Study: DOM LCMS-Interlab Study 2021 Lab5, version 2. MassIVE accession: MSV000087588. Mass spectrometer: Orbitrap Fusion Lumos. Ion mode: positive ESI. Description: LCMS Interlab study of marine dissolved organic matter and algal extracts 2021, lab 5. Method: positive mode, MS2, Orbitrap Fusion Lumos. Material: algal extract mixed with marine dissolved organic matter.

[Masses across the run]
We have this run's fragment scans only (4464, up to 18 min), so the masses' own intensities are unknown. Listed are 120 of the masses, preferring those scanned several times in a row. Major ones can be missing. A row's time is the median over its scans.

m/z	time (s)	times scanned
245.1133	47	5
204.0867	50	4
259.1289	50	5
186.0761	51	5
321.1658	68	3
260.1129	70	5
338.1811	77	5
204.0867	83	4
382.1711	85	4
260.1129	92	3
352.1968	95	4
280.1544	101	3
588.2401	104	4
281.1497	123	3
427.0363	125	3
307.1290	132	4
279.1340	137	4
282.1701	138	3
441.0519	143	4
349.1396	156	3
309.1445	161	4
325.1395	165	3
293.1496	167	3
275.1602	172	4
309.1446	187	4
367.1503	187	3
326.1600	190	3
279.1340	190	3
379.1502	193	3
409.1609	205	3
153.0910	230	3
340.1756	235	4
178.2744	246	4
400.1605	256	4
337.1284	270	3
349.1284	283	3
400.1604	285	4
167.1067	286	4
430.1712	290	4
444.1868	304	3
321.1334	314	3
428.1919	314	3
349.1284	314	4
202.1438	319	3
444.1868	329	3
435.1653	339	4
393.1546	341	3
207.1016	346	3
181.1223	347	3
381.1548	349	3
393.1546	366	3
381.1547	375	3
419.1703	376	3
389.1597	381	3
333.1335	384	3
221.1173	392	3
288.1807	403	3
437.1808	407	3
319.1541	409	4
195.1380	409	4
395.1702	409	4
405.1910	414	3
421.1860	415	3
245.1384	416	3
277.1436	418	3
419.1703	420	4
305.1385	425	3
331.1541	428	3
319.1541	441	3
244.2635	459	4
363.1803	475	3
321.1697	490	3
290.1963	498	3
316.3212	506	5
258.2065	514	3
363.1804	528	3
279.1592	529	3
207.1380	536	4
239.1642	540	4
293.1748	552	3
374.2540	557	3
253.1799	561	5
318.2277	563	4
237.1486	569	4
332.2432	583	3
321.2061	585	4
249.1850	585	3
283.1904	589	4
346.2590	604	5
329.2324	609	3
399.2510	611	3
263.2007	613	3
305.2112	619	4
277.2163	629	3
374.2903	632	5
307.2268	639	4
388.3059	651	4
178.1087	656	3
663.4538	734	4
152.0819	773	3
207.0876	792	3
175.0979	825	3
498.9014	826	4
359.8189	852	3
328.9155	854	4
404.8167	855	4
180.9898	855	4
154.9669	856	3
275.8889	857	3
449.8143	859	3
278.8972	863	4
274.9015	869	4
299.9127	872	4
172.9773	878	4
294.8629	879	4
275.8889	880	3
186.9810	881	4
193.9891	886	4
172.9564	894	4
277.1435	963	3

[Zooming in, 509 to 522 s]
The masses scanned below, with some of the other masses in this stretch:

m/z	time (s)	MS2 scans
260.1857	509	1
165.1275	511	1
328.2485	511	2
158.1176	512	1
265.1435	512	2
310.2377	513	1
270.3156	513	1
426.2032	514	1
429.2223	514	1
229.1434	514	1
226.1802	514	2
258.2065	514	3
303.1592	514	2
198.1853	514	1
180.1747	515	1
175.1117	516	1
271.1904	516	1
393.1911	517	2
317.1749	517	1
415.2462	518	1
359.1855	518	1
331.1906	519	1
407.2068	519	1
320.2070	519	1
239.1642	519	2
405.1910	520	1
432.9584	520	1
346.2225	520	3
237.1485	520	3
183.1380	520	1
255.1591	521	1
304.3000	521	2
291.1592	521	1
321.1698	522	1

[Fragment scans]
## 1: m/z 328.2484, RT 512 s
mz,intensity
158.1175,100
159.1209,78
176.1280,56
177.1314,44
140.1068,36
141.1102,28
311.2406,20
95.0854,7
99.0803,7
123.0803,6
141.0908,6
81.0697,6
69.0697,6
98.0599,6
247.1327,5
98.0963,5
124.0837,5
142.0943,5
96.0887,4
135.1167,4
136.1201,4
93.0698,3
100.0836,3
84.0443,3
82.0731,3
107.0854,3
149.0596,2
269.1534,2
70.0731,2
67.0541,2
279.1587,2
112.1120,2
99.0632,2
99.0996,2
[M+H]+ of C18H33NO4; a weak lead is CC(C)CC1NC(=O)CCCCCCCC(C)OC(=O)CC1O or something close to it.
Peaks:
m/z 176.1280 C8H18NO3+
m/z 158.1175 C8H16NO2+
m/z 141.0908 C8H13O2+
m/z 140.1068 C8H14NO+
m/z 123.0803 C8H11O+
m/z 99.0803 C6H11O+
m/z 98.0963 C6H12N+
m/z 98.0599 C5H8NO+
m/z 95.0854 C7H11+
m/z 81.0697 C6H9+
m/z 69.0697 C5H9+

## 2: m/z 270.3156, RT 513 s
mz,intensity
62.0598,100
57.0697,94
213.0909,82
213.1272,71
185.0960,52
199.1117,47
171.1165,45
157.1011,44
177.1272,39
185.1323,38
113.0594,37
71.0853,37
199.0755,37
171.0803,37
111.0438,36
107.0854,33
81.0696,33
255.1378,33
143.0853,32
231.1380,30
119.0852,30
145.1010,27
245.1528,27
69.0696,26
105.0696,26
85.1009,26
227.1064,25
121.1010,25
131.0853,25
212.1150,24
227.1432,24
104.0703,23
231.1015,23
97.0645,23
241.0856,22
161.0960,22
Best ion formula, uncertain: C18H40N+. Much of the strong signal is not assigned to this ion.

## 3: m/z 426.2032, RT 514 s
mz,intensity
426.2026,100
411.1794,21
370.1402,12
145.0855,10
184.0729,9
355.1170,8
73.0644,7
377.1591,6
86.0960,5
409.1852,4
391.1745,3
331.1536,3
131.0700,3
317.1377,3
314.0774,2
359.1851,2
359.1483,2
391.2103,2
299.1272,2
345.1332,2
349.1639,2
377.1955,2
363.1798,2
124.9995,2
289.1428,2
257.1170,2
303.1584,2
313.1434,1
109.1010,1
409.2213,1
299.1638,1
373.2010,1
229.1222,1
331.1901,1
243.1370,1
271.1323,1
Neutral losses: C4H8 to 370.1402. Small ions: 145.0855 C7H13O3+, 131.0700 C6H11O3+, 109.1010 C8H13+, 86.0960 C5H12N+, 73.0644 C4H9O+. No confident formula. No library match.

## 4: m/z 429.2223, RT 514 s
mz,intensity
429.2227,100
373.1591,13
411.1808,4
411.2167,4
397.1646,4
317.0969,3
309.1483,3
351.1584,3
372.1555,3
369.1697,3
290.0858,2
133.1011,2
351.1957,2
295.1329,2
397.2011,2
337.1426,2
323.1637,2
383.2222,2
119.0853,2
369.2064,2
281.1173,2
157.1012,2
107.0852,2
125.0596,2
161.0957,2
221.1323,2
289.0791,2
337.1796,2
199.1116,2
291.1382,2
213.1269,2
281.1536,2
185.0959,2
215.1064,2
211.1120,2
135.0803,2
Neutral losses: C4H8 to 373.1591. Small ions: 157.1012 C12H13+, 135.0803 C9H11O+, 133.1011 C10H13+, 125.0596 C7H9O2+, 119.0853 C9H11+, 107.0852 C8H11+. No confident formula. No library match.

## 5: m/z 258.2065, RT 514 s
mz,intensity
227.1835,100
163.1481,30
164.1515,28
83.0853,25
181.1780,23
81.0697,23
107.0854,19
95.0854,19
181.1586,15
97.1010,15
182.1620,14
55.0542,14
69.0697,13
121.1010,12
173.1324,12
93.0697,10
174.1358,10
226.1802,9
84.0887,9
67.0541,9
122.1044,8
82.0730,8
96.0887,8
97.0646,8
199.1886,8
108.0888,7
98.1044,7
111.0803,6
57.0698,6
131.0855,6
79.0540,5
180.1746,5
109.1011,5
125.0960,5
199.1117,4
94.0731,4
Ion formula C14H28NO3+; adduct and structure open. Likely class: Fatty Acyls. This scan alone may not settle the call.
Peaks:
m/z 226.1802 C13H24NO2+ (CH4O lost)
m/z 181.1586 C12H21O+ (C2H7NO2 lost)
m/z 180.1746 C12H22N+ (C2H6O3 lost)
m/z 173.1324 C13H17+
m/z 163.1481 C12H19+
m/z 131.0855 C10H11+
m/z 125.0960 C8H13O+
m/z 121.1010 C9H13+
m/z 111.0803 C7H11O+
m/z 109.1011 C8H13+
m/z 107.0854 C8H11+
m/z 97.1010 C7H13+
m/z 97.0646 C6H9O+
m/z 95.0854 C7H11+
m/z 93.0697 C7H9+
m/z 83.0853 C6H11+
m/z 81.0697 C6H9+
m/z 79.0540 C6H7+
m/z 69.0697 C5H9+
m/z 67.0541 C5H7+
m/z 57.0698 C4H9+
m/z 55.0542 C4H7+

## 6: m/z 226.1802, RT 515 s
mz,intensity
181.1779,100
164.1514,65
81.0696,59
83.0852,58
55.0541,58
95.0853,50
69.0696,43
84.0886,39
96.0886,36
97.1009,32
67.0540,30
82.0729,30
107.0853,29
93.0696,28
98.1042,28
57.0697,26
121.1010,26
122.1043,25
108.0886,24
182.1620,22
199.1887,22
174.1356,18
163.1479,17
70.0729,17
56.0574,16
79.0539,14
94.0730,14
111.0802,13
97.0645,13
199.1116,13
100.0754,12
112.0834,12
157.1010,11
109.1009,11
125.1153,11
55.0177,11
Best ion formula, uncertain: C13H24NO2+.
Peaks:
m/z 163.1479 C12H19+ (CH5NO2 lost)
m/z 121.1010 C9H13+
m/z 111.0802 C7H11O+
m/z 109.1009 C8H13+
m/z 107.0853 C8H11+
m/z 100.0754 C5H10NO+
m/z 97.1009 C7H13+
m/z 97.0645 C6H9O+
m/z 95.0853 C7H11+
m/z 93.0696 C7H9+
m/z 83.0852 C6H11+
m/z 81.0696 C6H9+
m/z 79.0539 C6H7+
m/z 69.0696 C5H9+
m/z 67.0540 C5H7+
m/z 57.0697 C4H9+
m/z 55.0541 C4H7+
m/z 55.0177 C3H3O+

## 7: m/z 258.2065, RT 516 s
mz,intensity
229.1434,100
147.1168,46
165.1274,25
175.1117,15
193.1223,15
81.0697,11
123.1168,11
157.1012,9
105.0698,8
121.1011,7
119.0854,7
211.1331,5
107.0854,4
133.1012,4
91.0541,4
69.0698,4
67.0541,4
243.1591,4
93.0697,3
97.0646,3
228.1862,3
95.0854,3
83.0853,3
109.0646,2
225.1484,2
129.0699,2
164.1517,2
Ion formula C14H28NO3+; adduct and structure open. This scan alone may not settle the call. Much of the strong signal is not assigned to this ion.

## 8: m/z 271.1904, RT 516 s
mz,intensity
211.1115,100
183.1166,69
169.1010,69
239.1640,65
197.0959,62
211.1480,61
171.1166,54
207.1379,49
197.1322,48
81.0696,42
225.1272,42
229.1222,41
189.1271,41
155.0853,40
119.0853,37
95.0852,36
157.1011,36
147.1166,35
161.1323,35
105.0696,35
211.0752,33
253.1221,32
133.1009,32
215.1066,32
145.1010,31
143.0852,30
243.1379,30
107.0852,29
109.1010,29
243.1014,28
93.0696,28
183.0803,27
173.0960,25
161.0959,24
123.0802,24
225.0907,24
Best ion formula, uncertain: C15H27O4+. Another ion of the same compound would help confirm this.
Peaks:
m/z 239.1640 C14H23O3+ (CH4O lost)
m/z 207.1379 C13H19O2+
m/z 189.1271 C13H17O+
m/z 183.1166 C14H15+
m/z 173.0960 C12H13O+
m/z 171.1166 C13H15+
m/z 169.1010 C13H13+
m/z 161.1323 C12H17+
m/z 157.1011 C12H13+
m/z 155.0853 C12H11+
m/z 147.1166 C11H15+
m/z 145.1010 C11H13+
m/z 143.0852 C11H11+
m/z 133.1009 C10H13+
m/z 123.0802 C8H11O+
m/z 119.0853 C9H11+
m/z 109.1010 C8H13+
m/z 107.0852 C8H11+
m/z 105.0696 C8H9+
m/z 95.0852 C7H11+
m/z 93.0696 C7H9+
m/z 81.0696 C6H9+

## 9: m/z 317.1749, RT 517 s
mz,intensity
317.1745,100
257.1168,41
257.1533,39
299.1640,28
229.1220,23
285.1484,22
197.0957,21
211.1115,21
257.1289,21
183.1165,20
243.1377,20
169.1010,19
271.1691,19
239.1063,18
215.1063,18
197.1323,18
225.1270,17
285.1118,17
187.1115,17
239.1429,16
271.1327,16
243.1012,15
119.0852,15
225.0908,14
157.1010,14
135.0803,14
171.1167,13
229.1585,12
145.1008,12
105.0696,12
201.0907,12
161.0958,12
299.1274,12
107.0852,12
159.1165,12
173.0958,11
Ion formula C19H25O4+; adduct and structure open.
Peaks:
m/z 317.1745 precursor
m/z 299.1640 C19H23O3+ (H2O lost)
m/z 285.1484 C18H21O3+ (CH4O lost)
m/z 271.1691 C18H23O2+ (CH2O2 lost)
m/z 271.1327 C17H19O3+ (C2H6O lost)
m/z 257.1533 C17H21O2+ (C2H4O2 lost)
m/z 257.1168 C16H17O3+ (C3H8O lost)
m/z 243.1377 C16H19O2+ (C3H6O2 lost)
m/z 243.1012 C15H15O3+ (C4H10O lost)
m/z 239.1429 C17H19O+ (C2H6O3 lost)
m/z 239.1063 C16H15O2+
m/z 229.1585 C16H21O+ (C3H4O3 lost)
m/z 229.1220 C15H17O2+ (C4H8O2 lost)
m/z 225.1270 C16H17O+ (C3H8O3 lost)
m/z 215.1063 C14H15O2+
m/z 211.1115 C15H15O+
m/z 201.0907 C13H13O2+
m/z 197.1323 C15H17+
m/z 197.0957 C14H13O+
m/z 187.1115 C13H15O+
m/z 183.1165 C14H15+
m/z 173.0958 C12H13O+
m/z 171.1167 C13H15+
m/z 169.1010 C13H13+
m/z 161.0958 C11H13O+
m/z 159.1165 C12H15+
m/z 157.1010 C12H13+
m/z 145.1008 C11H13+
m/z 135.0803 C9H11O+
m/z 119.0852 C9H11+
m/z 107.0852 C8H11+
m/z 105.0696 C8H9+

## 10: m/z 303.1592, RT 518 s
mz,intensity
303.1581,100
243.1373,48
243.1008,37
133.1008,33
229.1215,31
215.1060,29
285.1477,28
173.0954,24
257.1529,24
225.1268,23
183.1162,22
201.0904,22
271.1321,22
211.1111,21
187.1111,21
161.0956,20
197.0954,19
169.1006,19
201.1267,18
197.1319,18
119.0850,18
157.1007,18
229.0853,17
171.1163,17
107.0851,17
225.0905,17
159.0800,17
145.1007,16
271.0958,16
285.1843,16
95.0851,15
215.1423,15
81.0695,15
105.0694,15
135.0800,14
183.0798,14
Ion formula C18H23O4+; adduct and structure open.
Peaks:
m/z 303.1581 precursor
m/z 285.1477 C18H21O3+ (H2O lost)
m/z 271.1321 C17H19O3+ (CH4O lost)
m/z 257.1529 C17H21O2+ (CH2O2 lost)
m/z 243.1373 C16H19O2+ (C2H4O2 lost)
m/z 243.1008 C15H15O3+ (C3H8O lost)
m/z 229.1215 C15H17O2+ (C3H6O2 lost)
m/z 229.0853 C14H13O3+ (C4H10O lost)
m/z 225.1268 C16H17O+ (C2H6O3 lost)
m/z 225.0905 C15H13O2+
m/z 215.1423 C15H19O+ (C3H4O3 lost)
m/z 215.1060 C14H15O2+ (C4H8O2 lost)
m/z 211.1111 C15H15O+ (C3H8O3 lost)
m/z 201.1267 C14H17O+
m/z 201.0904 C13H13O2+
m/z 197.1319 C15H17+
m/z 197.0954 C14H13O+
m/z 187.1111 C13H15O+
m/z 183.1162 C14H15+
m/z 183.0798 C13H11O+
m/z 173.0954 C12H13O+
m/z 171.1163 C13H15+
m/z 169.1006 C13H13+
m/z 161.0956 C11H13O+
m/z 159.0800 C11H11O+
m/z 157.1007 C12H13+
m/z 145.1007 C11H13+
m/z 135.0800 C9H11O+
m/z 133.1008 C10H13+
m/z 119.0850 C9H11+
m/z 107.0851 C8H11+
m/z 105.0694 C8H9+
m/z 95.0851 C7H11+
m/z 81.0695 C6H9+

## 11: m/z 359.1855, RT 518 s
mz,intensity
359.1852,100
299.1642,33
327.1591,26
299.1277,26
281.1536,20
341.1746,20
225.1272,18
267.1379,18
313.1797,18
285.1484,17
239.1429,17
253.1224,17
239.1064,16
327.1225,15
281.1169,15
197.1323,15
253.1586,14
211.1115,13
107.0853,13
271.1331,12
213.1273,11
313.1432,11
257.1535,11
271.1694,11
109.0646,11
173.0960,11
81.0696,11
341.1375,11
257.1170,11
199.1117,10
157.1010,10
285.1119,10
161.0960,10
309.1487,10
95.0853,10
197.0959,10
Ion formula C21H27O5+; adduct and structure open.
Peaks:
m/z 359.1852 precursor
m/z 341.1746 C21H25O4+ (H2O lost)
m/z 327.1591 C20H23O4+ (CH4O lost)
m/z 313.1797 C20H25O3+ (CH2O2 lost)
m/z 313.1432 C19H21O4+ (C2H6O lost)
m/z 309.1487 C20H21O3+
m/z 299.1642 C19H23O3+ (C2H4O2 lost)
m/z 299.1277 C18H19O4+ (C3H8O lost)
m/z 285.1484 C18H21O3+ (C3H6O2 lost)
m/z 285.1119 C17H17O4+ (C4H10O lost)
m/z 281.1536 C19H21O2+ (C2H6O3 lost)
m/z 281.1169 C18H17O3+
m/z 271.1694 C18H23O2+ (C3H4O3 lost)
m/z 271.1331 C17H19O3+ (C4H8O2 lost)
m/z 267.1379 C18H19O2+ (C3H8O3 lost)
m/z 257.1535 C17H21O2+
m/z 257.1170 C16H17O3+
m/z 253.1586 C18H21O+
m/z 253.1224 C17H17O2+
m/z 239.1429 C17H19O+
m/z 239.1064 C16H15O2+
m/z 225.1272 C16H17O+
m/z 213.1273 C15H17O+
m/z 211.1115 C15H15O+
m/z 199.1117 C14H15O+
m/z 197.1323 C15H17+
m/z 197.0959 C14H13O+
m/z 173.0960 C12H13O+
m/z 161.0960 C11H13O+
m/z 157.1010 C12H13+
m/z 109.0646 C7H9O+
m/z 107.0853 C8H11+
m/z 95.0853 C7H11+
m/z 81.0696 C6H9+

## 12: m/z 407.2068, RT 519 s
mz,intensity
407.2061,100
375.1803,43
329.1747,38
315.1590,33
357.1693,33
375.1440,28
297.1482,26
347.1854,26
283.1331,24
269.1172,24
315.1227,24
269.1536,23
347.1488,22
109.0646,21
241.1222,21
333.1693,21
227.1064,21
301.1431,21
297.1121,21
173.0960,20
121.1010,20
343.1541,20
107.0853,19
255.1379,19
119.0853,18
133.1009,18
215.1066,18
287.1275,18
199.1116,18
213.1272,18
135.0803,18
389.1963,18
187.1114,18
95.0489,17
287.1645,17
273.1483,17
C22H31O7+; most likely C22H30O7 as [M+H]+. No structure assigned.
Peaks:
m/z 407.2061 precursor
m/z 389.1963 C22H29O6+ (H2O lost)
m/z 375.1803 C21H27O6+ (CH4O lost)
m/z 357.1693 C21H25O5+
m/z 347.1854 C20H27O5+ (C2H4O2 lost)
m/z 347.1488 C19H23O6+ (C3H8O lost)
m/z 343.1541 C20H23O5+
m/z 333.1693 C19H25O5+ (C3H6O2 lost)
m/z 329.1747 C20H25O4+ (C2H6O3 lost)
m/z 315.1590 C19H23O4+ (C3H8O3 lost)
m/z 301.1431 C18H21O4+
m/z 297.1482 C19H21O3+
m/z 287.1645 C18H23O3+
m/z 287.1275 C17H19O4+
m/z 273.1483 C17H21O3+
m/z 269.1536 C18H21O2+
m/z 255.1379 C17H19O2+
m/z 241.1222 C16H17O2+
m/z 227.1064 C15H15O2+
m/z 215.1066 C14H15O2+
m/z 213.1272 C15H17O+
m/z 199.1116 C14H15O+
m/z 187.1114 C13H15O+
m/z 173.0960 C12H13O+
m/z 135.0803 C9H11O+
m/z 133.1009 C10H13+
m/z 121.1010 C9H13+
m/z 119.0853 C9H11+
m/z 109.0646 C7H9O+
m/z 107.0853 C8H11+
m/z 95.0489 C6H7O+

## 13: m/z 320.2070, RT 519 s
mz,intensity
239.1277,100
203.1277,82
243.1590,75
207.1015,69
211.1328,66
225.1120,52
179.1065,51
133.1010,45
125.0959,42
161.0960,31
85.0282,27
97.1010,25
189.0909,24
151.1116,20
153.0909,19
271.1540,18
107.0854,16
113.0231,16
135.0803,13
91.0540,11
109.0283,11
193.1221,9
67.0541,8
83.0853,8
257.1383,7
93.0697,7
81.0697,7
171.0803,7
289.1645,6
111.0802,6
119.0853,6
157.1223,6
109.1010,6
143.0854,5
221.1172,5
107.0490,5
C15H30NO6+; most likely C15H26O6 as [M+NH4]+. No structure assigned.
Peaks:
m/z 289.1645 C14H25O6+ (CH5N lost)
m/z 271.1540 C14H23O5+
m/z 257.1383 C13H21O5+
m/z 243.1590 C13H23O4+ (C2H7NO2 lost)
m/z 239.1277 C13H19O4+
m/z 225.1120 C12H17O4+
m/z 221.1172 C13H17O3+
m/z 211.1328 C12H19O3+
m/z 207.1015 C12H15O3+
m/z 203.1277 C10H19O4+
m/z 193.1221 C12H17O2+
m/z 189.0909 C12H13O2+
m/z 171.0803 C12H11O+
m/z 161.0960 C11H13O+
m/z 157.1223 C9H17O2+
m/z 153.0909 C9H13O2+
m/z 151.1116 C10H15O+
m/z 143.0854 C11H11+
m/z 135.0803 C9H11O+
m/z 133.1010 C10H13+
m/z 125.0959 C8H13O+
m/z 119.0853 C9H11+
m/z 113.0231 C5H5O3+
m/z 111.0802 C7H11O+
m/z 109.1010 C8H13+
m/z 109.0283 C6H5O2+
m/z 107.0854 C8H11+
m/z 107.0490 C7H7O+
m/z 97.1010 C7H13+
m/z 93.0697 C7H9+
m/z 91.0540 C7H7+
m/z 85.0282 C4H5O2+
m/z 83.0853 C6H11+
m/z 81.0697 C6H9+
m/z 67.0541 C5H7+

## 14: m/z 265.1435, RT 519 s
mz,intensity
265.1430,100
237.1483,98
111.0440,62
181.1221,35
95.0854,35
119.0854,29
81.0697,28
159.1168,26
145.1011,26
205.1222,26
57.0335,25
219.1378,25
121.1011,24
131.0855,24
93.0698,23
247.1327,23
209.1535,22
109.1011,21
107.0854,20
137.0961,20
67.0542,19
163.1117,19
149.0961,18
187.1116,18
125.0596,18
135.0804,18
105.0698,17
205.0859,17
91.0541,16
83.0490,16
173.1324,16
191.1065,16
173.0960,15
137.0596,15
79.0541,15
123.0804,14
Ion formula C15H21O4+; adduct and structure open.
Peaks:
m/z 265.1430 precursor
m/z 247.1327 C15H19O3+ (H2O lost)
m/z 237.1483 C14H21O3+ (CO lost)
m/z 219.1378 C14H19O2+ (CH2O2 lost)
m/z 209.1535 C13H21O2+ (C2O2 lost)
m/z 205.1222 C13H17O2+ (C2H4O2 lost)
m/z 205.0859 C12H13O3+ (C3H8O lost)
m/z 191.1065 C12H15O2+ (C3H6O2 lost)
m/z 187.1116 C13H15O+ (C2H6O3 lost)
m/z 181.1221 C11H17O2+ (C4H4O2 lost)
m/z 173.1324 C13H17+ (C2H4O4 lost)
m/z 173.0960 C12H13O+ (C3H8O3 lost)
m/z 163.1117 C11H15O+
m/z 159.1168 C12H15+
m/z 149.0961 C10H13O+
m/z 145.1011 C11H13+
m/z 137.0961 C9H13O+
m/z 137.0596 C8H9O2+
m/z 135.0804 C9H11O+
m/z 131.0855 C10H11+
m/z 125.0596 C7H9O2+
m/z 123.0804 C8H11O+
m/z 121.1011 C9H13+
m/z 119.0854 C9H11+
m/z 111.0440 C6H7O2+
m/z 109.1011 C8H13+
m/z 107.0854 C8H11+
m/z 105.0698 C8H9+
m/z 95.0854 C7H11+
m/z 93.0698 C7H9+
m/z 91.0541 C7H7+
m/z 83.0490 C5H7O+
m/z 81.0697 C6H9+
m/z 79.0541 C6H7+
m/z 67.0542 C5H7+
m/z 57.0335 C3H5O+

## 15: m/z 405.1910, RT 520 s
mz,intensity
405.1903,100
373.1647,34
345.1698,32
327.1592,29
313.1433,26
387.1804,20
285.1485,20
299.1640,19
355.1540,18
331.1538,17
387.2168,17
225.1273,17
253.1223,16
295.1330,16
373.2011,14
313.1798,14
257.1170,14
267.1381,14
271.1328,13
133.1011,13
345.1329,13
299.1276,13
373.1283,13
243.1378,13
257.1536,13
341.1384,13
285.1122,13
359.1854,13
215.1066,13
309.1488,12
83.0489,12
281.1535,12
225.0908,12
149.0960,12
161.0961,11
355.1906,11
Ion formula C22H29O7+; adduct and structure open.
Peaks:
m/z 405.1903 precursor
m/z 387.1804 C22H27O6+ (H2O lost)
m/z 373.1647 C21H25O6+ (CH4O lost)
m/z 359.1854 C21H27O5+ (CH2O2 lost)
m/z 355.1540 C21H23O5+
m/z 345.1698 C20H25O5+ (C2H4O2 lost)
m/z 345.1329 C19H21O6+ (C3H8O lost)
m/z 341.1384 C20H21O5+
m/z 331.1538 C19H23O5+ (C3H6O2 lost)
m/z 327.1592 C20H23O4+ (C2H6O3 lost)
m/z 313.1798 C20H25O3+ (C2H4O4 lost)
m/z 313.1433 C19H21O4+ (C3H8O3 lost)
m/z 309.1488 C20H21O3+
m/z 299.1640 C19H23O3+
m/z 299.1276 C18H19O4+
m/z 295.1330 C19H19O3+
m/z 285.1485 C18H21O3+
m/z 285.1122 C17H17O4+
m/z 281.1535 C19H21O2+
m/z 271.1328 C17H19O3+
m/z 267.1381 C18H19O2+
m/z 257.1536 C17H21O2+
m/z 257.1170 C16H17O3+
m/z 253.1223 C17H17O2+
m/z 243.1378 C16H19O2+
m/z 225.1273 C16H17O+
m/z 225.0908 C15H13O2+
m/z 215.1066 C14H15O2+
m/z 161.0961 C11H13O+
m/z 149.0960 C10H13O+
m/z 133.1011 C10H13+
m/z 83.0489 C5H7O+

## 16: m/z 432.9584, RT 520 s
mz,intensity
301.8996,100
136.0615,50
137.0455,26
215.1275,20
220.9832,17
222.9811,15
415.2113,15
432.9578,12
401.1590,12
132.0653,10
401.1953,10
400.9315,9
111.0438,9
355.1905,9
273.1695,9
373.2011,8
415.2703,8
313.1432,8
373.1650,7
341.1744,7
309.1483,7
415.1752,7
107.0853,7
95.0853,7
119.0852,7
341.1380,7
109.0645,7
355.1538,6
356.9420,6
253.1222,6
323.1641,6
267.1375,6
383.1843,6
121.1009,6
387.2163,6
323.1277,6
Small ions: 137.0455 C5H5N4O+, 136.0615 C5H6N5+, 132.0653 C5H10NO3+, 121.1009 C9H13+, 119.0852 C9H11+, 111.0438 C6H7O2+, 109.0645 C7H9O+, 107.0853 C8H11+, 95.0853 C7H11+. No confident formula. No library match.

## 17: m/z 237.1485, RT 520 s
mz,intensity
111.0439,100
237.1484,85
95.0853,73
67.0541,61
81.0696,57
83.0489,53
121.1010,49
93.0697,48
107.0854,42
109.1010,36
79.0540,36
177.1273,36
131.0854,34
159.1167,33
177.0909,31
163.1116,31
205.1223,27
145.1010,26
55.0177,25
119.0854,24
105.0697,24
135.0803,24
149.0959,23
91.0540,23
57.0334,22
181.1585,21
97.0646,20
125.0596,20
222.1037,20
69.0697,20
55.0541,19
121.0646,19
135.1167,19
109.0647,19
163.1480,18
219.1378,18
Ion formula C14H21O3+; adduct and structure open.
Peaks:
m/z 237.1484 precursor
m/z 219.1378 C14H19O2+ (H2O lost)
m/z 205.1223 C13H17O2+ (CH4O lost)
m/z 181.1585 C12H21O+ (C2O2 lost)
m/z 177.1273 C12H17O+ (C2H4O2 lost)
m/z 177.0909 C11H13O2+ (C3H8O lost)
m/z 163.1480 C12H19+ (C2H2O3 lost)
m/z 163.1116 C11H15O+ (C3H6O2 lost)
m/z 159.1167 C12H15+ (C2H6O3 lost)
m/z 149.0959 C10H13O+ (C4H8O2 lost)
m/z 145.1010 C11H13+ (C3H8O3 lost)
m/z 135.1167 C10H15+
m/z 135.0803 C9H11O+
m/z 131.0854 C10H11+
m/z 125.0596 C7H9O2+
m/z 121.1010 C9H13+
m/z 121.0646 C8H9O+
m/z 119.0854 C9H11+
m/z 111.0439 C6H7O2+
m/z 109.1010 C8H13+
m/z 109.0647 C7H9O+
m/z 107.0854 C8H11+
m/z 105.0697 C8H9+
m/z 97.0646 C6H9O+
m/z 95.0853 C7H11+
m/z 93.0697 C7H9+
m/z 91.0540 C7H7+
m/z 83.0489 C5H7O+
m/z 81.0696 C6H9+
m/z 79.0540 C6H7+
m/z 69.0697 C5H9+
m/z 67.0541 C5H7+
m/z 57.0334 C3H5O+
m/z 55.0541 C4H7+
m/z 55.0177 C3H3O+

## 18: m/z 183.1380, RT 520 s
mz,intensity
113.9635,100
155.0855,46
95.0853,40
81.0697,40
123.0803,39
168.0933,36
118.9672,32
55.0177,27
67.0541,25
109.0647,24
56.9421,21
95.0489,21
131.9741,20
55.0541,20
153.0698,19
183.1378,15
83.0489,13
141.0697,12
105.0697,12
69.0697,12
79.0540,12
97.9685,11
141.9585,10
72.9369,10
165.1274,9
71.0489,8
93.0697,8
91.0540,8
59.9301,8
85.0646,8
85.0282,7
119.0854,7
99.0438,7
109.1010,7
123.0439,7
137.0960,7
C11H19O2+; most likely C11H18O2 as [M+H]+. No structure assigned.

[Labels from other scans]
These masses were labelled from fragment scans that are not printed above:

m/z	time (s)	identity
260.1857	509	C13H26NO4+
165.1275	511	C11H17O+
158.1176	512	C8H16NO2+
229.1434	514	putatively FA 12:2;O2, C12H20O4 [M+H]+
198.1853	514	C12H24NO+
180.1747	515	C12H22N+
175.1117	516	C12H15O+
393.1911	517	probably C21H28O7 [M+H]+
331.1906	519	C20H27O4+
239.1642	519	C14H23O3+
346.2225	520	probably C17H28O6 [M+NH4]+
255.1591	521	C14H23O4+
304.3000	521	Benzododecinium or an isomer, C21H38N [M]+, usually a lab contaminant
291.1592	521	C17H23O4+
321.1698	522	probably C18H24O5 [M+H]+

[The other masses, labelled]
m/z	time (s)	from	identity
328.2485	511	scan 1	tentatively CC(C)CC1NC(=O)CCCCCCCC(C)OC(=O)CC1O or an isomer, C18H33NO4 [M+H]+
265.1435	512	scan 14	C15H21O4+
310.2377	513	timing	probably [M+H-H2O]+ of the molecule that gives 328.2485 (tentatively CC(C)CC1NC(=O)CCCCCCCC(C)OC(=O)CC1O or an isomer)
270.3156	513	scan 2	tentatively C18H40N+ (the spectrum may be mixed)
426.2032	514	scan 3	not assigned
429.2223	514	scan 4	not assigned
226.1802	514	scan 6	tentatively C13H24NO2+
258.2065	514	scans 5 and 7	probably C14H28NO3+
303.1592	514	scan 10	C18H23O4+
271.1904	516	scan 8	tentatively C15H27O4+
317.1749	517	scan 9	C19H25O4+
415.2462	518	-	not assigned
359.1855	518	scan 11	C21H27O5+
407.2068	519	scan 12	probably C22H30O7 [M+H]+
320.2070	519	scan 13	probably C15H26O6 [M+NH4]+
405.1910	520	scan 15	C22H29O7+
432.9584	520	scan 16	not assigned
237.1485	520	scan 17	C14H21O3+
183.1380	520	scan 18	probably C11H18O2 [M+H]+

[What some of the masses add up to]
- At 511 s, 2 masses probably come from one molecule, tentatively CC(C)CC1NC(=O)CCCCCCCC(C)OC(=O)CC1O or an isomer (C18H33NO4): 328.2485 [M+H]+ and 310.2377 [M+H-H2O]+.